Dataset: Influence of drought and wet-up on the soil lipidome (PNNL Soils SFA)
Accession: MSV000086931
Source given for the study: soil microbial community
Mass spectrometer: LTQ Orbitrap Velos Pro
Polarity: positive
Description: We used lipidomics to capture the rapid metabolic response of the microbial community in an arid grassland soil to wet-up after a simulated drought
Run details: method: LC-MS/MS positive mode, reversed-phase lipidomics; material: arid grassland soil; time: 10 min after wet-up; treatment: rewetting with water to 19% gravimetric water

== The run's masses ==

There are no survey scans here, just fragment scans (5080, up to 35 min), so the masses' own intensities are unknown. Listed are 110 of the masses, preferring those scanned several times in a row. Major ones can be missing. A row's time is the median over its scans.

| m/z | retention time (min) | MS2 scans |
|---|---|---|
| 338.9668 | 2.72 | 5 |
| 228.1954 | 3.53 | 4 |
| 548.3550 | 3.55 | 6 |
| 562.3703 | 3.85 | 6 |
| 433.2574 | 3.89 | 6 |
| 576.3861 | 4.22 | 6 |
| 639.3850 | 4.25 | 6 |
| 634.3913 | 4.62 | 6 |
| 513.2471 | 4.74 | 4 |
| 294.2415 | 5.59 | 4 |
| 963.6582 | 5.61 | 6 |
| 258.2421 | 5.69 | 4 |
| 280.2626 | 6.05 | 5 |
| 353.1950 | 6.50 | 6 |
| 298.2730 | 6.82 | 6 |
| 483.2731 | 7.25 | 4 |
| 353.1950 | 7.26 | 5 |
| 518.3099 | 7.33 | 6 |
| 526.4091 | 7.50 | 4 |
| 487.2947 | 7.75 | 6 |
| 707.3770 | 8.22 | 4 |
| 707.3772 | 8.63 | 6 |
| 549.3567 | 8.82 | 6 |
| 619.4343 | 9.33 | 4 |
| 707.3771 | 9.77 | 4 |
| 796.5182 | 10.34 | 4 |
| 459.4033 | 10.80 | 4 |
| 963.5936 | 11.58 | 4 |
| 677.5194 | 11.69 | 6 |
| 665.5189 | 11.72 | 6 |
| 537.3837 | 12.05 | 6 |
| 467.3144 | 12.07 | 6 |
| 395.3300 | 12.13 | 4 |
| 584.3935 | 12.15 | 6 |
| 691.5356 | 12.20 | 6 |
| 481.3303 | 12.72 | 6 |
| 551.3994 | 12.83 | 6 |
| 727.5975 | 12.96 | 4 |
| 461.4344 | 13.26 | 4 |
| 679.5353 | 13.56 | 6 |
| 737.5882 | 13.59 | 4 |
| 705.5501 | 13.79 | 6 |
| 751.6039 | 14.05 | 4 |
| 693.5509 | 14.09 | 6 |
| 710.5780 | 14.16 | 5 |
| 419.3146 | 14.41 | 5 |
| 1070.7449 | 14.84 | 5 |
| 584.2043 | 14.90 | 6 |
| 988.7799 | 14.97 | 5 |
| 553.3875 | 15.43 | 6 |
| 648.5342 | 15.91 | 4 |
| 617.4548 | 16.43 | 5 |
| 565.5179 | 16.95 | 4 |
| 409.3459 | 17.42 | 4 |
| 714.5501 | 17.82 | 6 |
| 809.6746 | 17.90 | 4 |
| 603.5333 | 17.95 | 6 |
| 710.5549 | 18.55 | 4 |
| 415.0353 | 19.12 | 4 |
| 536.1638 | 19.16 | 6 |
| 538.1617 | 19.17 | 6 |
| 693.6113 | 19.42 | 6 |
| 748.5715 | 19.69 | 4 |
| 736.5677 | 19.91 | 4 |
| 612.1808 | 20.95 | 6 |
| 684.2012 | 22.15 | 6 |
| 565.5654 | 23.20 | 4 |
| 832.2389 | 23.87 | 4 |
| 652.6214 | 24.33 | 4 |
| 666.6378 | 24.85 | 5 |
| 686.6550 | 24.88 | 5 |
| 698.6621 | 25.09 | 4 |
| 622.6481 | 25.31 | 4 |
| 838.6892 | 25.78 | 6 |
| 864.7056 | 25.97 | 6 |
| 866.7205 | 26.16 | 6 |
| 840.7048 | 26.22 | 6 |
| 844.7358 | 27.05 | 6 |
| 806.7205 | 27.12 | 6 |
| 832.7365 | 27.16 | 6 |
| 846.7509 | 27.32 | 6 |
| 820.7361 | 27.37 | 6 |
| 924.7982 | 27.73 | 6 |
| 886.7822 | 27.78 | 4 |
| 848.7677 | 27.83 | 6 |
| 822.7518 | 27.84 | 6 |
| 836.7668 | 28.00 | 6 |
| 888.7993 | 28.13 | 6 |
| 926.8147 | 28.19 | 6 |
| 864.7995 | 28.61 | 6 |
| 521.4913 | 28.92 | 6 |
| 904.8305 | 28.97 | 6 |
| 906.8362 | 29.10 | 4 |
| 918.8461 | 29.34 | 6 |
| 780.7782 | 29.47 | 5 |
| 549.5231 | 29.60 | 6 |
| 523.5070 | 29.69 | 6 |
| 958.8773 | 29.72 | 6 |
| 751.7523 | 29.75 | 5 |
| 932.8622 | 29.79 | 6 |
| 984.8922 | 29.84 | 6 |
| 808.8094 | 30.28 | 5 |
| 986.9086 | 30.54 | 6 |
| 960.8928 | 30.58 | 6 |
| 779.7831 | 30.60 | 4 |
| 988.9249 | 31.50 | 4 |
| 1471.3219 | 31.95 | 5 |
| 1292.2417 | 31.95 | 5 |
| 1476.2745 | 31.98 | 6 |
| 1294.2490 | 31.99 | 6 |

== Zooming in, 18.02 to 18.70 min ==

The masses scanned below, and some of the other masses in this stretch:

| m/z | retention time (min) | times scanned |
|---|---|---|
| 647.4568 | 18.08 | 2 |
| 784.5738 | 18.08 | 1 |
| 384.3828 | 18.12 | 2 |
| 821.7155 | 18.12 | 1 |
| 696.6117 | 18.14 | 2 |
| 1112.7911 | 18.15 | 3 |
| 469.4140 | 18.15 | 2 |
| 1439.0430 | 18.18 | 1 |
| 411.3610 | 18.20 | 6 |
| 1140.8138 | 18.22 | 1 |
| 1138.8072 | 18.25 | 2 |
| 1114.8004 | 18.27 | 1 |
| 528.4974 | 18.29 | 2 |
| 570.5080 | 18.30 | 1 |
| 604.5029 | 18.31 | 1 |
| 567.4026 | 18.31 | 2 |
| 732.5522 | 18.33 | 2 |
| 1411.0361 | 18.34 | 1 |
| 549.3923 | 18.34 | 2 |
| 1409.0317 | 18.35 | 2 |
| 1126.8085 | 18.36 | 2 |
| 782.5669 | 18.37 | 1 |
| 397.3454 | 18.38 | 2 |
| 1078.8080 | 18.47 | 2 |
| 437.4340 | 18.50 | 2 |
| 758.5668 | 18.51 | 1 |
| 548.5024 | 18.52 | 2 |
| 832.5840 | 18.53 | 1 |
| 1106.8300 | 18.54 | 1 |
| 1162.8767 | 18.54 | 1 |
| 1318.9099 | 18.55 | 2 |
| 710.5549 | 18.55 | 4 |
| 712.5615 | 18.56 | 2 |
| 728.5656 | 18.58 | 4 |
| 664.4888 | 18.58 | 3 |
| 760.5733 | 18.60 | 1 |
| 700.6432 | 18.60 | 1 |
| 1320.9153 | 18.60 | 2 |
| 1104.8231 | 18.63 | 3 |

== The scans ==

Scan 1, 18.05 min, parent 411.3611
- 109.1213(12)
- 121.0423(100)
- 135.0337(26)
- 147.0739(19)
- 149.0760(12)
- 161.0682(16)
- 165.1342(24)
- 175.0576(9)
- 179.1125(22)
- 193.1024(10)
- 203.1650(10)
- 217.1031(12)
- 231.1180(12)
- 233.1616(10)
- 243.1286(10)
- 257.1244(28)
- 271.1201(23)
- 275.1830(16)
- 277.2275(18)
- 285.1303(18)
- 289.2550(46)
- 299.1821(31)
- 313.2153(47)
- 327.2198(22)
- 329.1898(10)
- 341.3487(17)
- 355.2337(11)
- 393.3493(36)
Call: Composition C29H47O+; not identified further. This scan alone may not settle the call. Much of the strong signal is not assigned to this ion.

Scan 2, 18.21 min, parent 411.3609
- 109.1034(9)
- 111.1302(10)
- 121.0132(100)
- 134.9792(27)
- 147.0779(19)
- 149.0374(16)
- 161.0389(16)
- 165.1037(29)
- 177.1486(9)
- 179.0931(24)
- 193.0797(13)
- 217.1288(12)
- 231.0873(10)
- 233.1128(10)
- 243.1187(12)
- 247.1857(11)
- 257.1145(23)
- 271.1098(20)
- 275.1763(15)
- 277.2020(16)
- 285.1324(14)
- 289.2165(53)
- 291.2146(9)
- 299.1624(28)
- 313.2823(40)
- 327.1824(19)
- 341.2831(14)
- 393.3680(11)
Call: Composition C29H47O+; not identified further. This scan alone may not settle the call. Much of the strong signal is not assigned to this ion.

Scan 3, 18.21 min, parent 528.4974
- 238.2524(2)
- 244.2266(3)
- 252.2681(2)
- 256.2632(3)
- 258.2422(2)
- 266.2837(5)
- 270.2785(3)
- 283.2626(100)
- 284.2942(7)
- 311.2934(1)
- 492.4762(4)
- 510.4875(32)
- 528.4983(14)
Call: Tentatively the lipid Cer 32:0;O3 (C32H65NO4, [M+H]+).
Fragment ions:
m/z 266.2837 C18H36N+
m/z 283.2626 C18H35O2+
m/z 284.2942 C18H38NO+
m/z 510.4875 C32H64NO3+ (loss of H2O)
m/z 528.4983 C32H66NO4+ (precursor)

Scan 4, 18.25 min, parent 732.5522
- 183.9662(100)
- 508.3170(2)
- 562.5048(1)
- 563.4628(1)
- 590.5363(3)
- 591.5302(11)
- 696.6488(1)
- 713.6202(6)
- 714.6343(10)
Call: Ion formula probably C40H79NO8P+. This scan alone may not settle the call. Much of the strong signal is not assigned to this ion.

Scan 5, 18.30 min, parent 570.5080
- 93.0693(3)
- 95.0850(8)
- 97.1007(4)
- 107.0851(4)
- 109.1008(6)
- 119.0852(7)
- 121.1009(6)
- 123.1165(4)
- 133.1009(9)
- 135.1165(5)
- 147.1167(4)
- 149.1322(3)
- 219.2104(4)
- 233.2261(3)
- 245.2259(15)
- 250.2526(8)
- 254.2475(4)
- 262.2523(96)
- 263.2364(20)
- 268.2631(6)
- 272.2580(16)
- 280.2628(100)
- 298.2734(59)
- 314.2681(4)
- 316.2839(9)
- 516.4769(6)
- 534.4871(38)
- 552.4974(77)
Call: Ion C34H68NO5+, likely [M+H]+ of C34H67NO5; structure open.
Fragment ions:
m/z 95.0850 C7H11+
m/z 97.1007 C7H13+
m/z 107.0851 C8H11+
m/z 109.1008 C8H13+
m/z 119.0852 C9H11+
m/z 121.1009 C9H13+
m/z 133.1009 C10H13+
m/z 135.1165 C10H15+
m/z 147.1167 C11H15+
m/z 219.2104 C16H27+
m/z 245.2259 C18H29+
m/z 250.2526 C17H32N+
m/z 262.2523 C18H32N+
m/z 263.2364 C18H31O+
m/z 268.2631 C17H34NO+
m/z 272.2580 C16H34NO2+
m/z 280.2628 C18H34NO+
m/z 298.2734 C18H36NO2+
m/z 316.2839 C18H38NO3+
m/z 516.4769 C34H62NO2+ (loss of 3 H2O)
m/z 534.4871 C34H64NO3+ (loss of 2 H2O)
m/z 552.4974 C34H66NO4+ (loss of H2O)

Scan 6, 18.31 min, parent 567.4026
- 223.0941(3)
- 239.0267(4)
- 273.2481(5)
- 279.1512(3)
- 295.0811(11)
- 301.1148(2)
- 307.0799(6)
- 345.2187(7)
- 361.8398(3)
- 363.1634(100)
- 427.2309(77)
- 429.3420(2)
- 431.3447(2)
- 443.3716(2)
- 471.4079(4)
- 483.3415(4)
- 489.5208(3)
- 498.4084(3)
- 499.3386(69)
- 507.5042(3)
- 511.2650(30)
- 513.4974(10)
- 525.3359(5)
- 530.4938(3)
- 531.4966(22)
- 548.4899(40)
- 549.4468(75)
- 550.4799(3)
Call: Ion formula probably C36H55O5+. Much of the strong signal is not assigned to this ion.

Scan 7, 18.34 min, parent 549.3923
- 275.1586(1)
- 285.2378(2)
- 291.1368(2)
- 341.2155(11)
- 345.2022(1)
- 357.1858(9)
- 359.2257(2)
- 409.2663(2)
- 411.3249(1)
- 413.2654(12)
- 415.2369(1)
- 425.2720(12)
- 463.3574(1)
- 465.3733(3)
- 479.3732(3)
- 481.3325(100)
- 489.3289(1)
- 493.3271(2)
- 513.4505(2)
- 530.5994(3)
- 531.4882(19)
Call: Ion formula probably C36H53O4+. This scan alone may not settle the call.

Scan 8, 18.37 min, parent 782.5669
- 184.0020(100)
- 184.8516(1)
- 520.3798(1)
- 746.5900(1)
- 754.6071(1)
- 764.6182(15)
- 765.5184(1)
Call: Probably PC 36:4, C44H80NO8P, as [M+H]+.

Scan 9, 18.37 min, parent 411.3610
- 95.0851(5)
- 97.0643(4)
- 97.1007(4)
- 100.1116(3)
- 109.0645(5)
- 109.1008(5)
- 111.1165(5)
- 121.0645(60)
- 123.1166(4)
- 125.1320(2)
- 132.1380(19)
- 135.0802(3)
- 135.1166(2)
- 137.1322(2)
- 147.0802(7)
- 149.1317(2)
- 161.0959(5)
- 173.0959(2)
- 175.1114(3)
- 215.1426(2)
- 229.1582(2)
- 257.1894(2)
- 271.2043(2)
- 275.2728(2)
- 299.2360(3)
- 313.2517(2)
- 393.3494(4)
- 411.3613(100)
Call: Ion C29H47O+, likely [M+H]+ of C29H46O; structure open.
Chance of each structure for C29H46O [M+H]+:
CCC(CCC(C)C1CCC2C3CC=C4CC(=O)C=CC4(C)C3CCC12C)C(C)C 0.48
5DFB5B8A-B23B-476A-A16D-E3081D5A7195, CCC(CCC(C)C1CCC2C3CCC4=CC=CC(=O)C4(C)C3CCC12C)C(C)C 0.05
something else 0.47
Fragment ions:
m/z 95.0851 C7H11+
m/z 97.0643 C6H9O+
m/z 97.1007 C7H13+
m/z 109.0645 C7H9O+
m/z 109.1008 C8H13+
m/z 111.1165 C8H15+
m/z 121.0645 C8H9O+
m/z 123.1166 C9H15+
m/z 135.0802 C9H11O+
m/z 147.0802 C10H11O+
m/z 161.0959 C11H13O+
m/z 175.1114 C12H15O+
m/z 299.2360 C21H31O+ (loss of C8H16)
m/z 393.3494 C29H45+ (loss of H2O)
m/z 411.3613 C29H47O+ (precursor)

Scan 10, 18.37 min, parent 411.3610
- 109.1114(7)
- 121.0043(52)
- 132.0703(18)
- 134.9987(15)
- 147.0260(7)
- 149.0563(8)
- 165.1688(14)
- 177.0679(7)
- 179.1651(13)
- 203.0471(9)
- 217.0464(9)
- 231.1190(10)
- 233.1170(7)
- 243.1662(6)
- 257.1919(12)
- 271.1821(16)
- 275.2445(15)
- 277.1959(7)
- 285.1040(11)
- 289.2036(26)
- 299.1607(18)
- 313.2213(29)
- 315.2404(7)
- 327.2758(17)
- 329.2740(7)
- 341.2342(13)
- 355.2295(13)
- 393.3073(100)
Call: Composition C29H47O+; not identified further. This scan alone may not settle the call. Much of the strong signal is not assigned to this ion.

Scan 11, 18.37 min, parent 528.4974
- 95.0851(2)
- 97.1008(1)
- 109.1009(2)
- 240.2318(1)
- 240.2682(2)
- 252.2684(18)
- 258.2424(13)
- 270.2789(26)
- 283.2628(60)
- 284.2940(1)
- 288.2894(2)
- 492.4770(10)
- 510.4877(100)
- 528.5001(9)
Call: Tentatively the lipid Cer 32:0;O3 (C32H65NO4, [M+H]+).
Fragment ions:
m/z 252.2684 C17H34N+
m/z 258.2424 C15H32NO2+
m/z 270.2789 C17H36NO+
m/z 283.2628 C18H35O2+
m/z 492.4770 C32H62NO2+ (loss of 2 H2O)
m/z 510.4877 C32H64NO3+ (loss of H2O)
m/z 528.5001 C32H66NO4+ (precursor)

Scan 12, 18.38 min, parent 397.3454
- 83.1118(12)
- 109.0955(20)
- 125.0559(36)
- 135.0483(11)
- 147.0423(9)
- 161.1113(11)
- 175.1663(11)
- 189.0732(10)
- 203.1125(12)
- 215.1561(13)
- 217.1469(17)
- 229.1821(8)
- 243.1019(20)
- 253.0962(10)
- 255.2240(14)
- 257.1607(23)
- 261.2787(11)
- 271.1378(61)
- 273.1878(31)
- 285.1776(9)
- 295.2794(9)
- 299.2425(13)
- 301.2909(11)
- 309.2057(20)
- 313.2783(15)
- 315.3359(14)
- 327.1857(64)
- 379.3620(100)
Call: Composition C28H45O+; not identified further. This scan alone may not settle the call. Much of the strong signal is not assigned to this ion.

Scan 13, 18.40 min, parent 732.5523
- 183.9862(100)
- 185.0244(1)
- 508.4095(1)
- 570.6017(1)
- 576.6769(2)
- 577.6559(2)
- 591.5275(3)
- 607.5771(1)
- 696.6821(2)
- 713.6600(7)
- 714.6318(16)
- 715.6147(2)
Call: Ion formula probably C40H79NO8P+. This scan alone may not settle the call.

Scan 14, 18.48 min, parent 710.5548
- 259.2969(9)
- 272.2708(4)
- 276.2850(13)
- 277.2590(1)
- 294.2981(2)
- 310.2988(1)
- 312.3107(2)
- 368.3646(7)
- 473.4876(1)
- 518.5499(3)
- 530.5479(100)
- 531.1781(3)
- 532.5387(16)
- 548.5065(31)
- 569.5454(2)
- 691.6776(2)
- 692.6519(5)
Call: Ion formula probably C41H76NO8+. This scan alone may not settle the call.

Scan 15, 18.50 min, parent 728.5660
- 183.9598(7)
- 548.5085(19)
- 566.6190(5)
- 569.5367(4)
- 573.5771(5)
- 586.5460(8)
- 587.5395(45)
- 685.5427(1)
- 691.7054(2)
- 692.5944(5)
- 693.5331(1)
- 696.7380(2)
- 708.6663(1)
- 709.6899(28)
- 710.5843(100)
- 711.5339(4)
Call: Ion formula probably C41H78NO9+. This scan alone may not settle the call. Much of the strong signal is not assigned to this ion.

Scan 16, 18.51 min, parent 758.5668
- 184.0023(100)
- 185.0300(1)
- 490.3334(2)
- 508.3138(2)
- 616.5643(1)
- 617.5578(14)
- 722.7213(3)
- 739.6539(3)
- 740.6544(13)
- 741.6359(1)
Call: Ion formula probably C42H81NO8P+.

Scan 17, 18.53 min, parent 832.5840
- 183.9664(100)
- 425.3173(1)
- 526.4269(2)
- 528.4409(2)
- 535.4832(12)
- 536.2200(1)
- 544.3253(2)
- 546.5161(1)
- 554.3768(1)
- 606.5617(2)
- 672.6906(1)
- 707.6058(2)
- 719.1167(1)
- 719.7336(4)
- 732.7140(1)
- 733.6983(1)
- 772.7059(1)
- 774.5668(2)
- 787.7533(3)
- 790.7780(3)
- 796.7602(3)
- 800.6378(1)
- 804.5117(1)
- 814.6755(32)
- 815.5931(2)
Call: Ion formula probably C48H83NO8P+. This scan alone may not settle the call. Much of the strong signal is not assigned to this ion.

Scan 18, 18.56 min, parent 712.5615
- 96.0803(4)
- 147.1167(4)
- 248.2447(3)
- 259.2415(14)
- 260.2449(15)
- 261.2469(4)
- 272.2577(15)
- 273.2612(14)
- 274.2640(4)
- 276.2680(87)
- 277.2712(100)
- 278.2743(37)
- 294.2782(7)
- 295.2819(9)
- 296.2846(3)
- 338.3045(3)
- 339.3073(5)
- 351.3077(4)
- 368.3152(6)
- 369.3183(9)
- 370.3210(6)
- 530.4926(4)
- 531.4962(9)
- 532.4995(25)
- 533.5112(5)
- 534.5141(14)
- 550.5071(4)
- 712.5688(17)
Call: Composition C41H76NO8+; not identified further. What was isolated is the M+2 isotope of that ion.

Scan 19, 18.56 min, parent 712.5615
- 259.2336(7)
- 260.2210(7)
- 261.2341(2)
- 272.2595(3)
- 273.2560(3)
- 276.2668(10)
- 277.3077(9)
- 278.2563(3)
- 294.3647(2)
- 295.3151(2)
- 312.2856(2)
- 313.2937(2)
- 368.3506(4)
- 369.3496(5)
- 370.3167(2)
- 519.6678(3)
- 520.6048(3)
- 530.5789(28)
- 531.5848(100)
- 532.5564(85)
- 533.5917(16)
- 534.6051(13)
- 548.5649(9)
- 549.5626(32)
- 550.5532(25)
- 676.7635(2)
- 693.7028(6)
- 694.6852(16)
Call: Ion formula probably C41H76NO8+. Likely class: Sphingolipids. What was isolated is the M+2 isotope of that ion.

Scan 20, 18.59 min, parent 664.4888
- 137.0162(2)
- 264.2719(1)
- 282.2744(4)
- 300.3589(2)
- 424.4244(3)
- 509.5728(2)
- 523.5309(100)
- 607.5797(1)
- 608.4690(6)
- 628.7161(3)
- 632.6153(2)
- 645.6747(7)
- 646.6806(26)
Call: Ion formula probably C35H71NO8P+.

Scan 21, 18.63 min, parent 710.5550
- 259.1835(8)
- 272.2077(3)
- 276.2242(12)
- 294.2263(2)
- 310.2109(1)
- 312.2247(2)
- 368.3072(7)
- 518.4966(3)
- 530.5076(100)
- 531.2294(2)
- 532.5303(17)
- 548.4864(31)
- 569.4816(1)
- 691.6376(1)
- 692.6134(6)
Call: Ion formula probably C41H76NO8+. This scan alone may not settle the call.

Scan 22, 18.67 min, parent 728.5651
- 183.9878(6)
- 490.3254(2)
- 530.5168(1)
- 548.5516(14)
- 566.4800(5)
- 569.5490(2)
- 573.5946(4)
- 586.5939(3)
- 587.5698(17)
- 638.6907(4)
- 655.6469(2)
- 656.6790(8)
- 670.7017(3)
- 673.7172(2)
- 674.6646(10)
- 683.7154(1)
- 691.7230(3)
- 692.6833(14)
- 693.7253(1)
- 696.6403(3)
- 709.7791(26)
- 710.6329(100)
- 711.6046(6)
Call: Ion formula probably C41H78NO9+. This scan alone may not settle the call. Much of the strong signal is not assigned to this ion.

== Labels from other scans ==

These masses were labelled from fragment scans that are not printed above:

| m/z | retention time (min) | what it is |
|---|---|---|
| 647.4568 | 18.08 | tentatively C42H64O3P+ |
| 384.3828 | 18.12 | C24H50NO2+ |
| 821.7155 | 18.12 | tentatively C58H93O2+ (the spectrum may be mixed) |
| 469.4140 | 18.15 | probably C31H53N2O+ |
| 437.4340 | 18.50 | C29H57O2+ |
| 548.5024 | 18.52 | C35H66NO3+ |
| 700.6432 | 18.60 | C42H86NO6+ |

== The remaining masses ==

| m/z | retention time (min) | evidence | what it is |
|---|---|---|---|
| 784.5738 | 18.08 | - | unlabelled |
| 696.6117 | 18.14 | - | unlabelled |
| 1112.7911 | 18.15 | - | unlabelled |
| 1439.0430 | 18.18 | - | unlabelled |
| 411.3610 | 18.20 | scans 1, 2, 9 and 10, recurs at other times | probably C29H46O [M+H]+ (perhaps background, or a peak's tail) |
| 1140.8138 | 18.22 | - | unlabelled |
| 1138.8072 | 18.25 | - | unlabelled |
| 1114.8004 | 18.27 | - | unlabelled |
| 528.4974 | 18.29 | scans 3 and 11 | tentatively Cer 32:0;O3, C32H65NO4 [M+H]+ |
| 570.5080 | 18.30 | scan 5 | probably C34H67NO5 [M+H]+ |
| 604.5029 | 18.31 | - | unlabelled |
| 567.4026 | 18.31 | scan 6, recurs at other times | tentatively C36H55O5+ (the spectrum may be mixed) (perhaps background, or a peak's tail) |
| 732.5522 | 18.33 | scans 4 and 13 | tentatively C40H79NO8P+ (the spectrum may be mixed) |
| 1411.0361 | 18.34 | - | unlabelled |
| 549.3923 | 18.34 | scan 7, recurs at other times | tentatively C36H53O4+ (perhaps background, or a peak's tail) |
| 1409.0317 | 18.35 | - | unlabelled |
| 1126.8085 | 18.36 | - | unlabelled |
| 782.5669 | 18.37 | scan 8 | likely PC 36:4, C44H80NO8P [M+H]+ |
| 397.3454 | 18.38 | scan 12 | probably C28H45O+ (the spectrum may be mixed) |
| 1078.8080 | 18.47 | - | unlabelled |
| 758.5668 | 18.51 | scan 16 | tentatively C42H81NO8P+ |
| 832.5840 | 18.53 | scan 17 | tentatively C48H83NO8P+ (the spectrum may be mixed) |
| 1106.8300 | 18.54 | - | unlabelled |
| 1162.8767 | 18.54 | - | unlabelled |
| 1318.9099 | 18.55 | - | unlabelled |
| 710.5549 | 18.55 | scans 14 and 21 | tentatively C41H76NO8+ |
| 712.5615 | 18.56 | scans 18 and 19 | perhaps an isotope peak of C41H76NO8+ |
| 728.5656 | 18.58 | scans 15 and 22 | tentatively C41H78NO9+ (the spectrum may be mixed) |
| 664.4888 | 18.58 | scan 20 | tentatively C35H71NO8P+ |
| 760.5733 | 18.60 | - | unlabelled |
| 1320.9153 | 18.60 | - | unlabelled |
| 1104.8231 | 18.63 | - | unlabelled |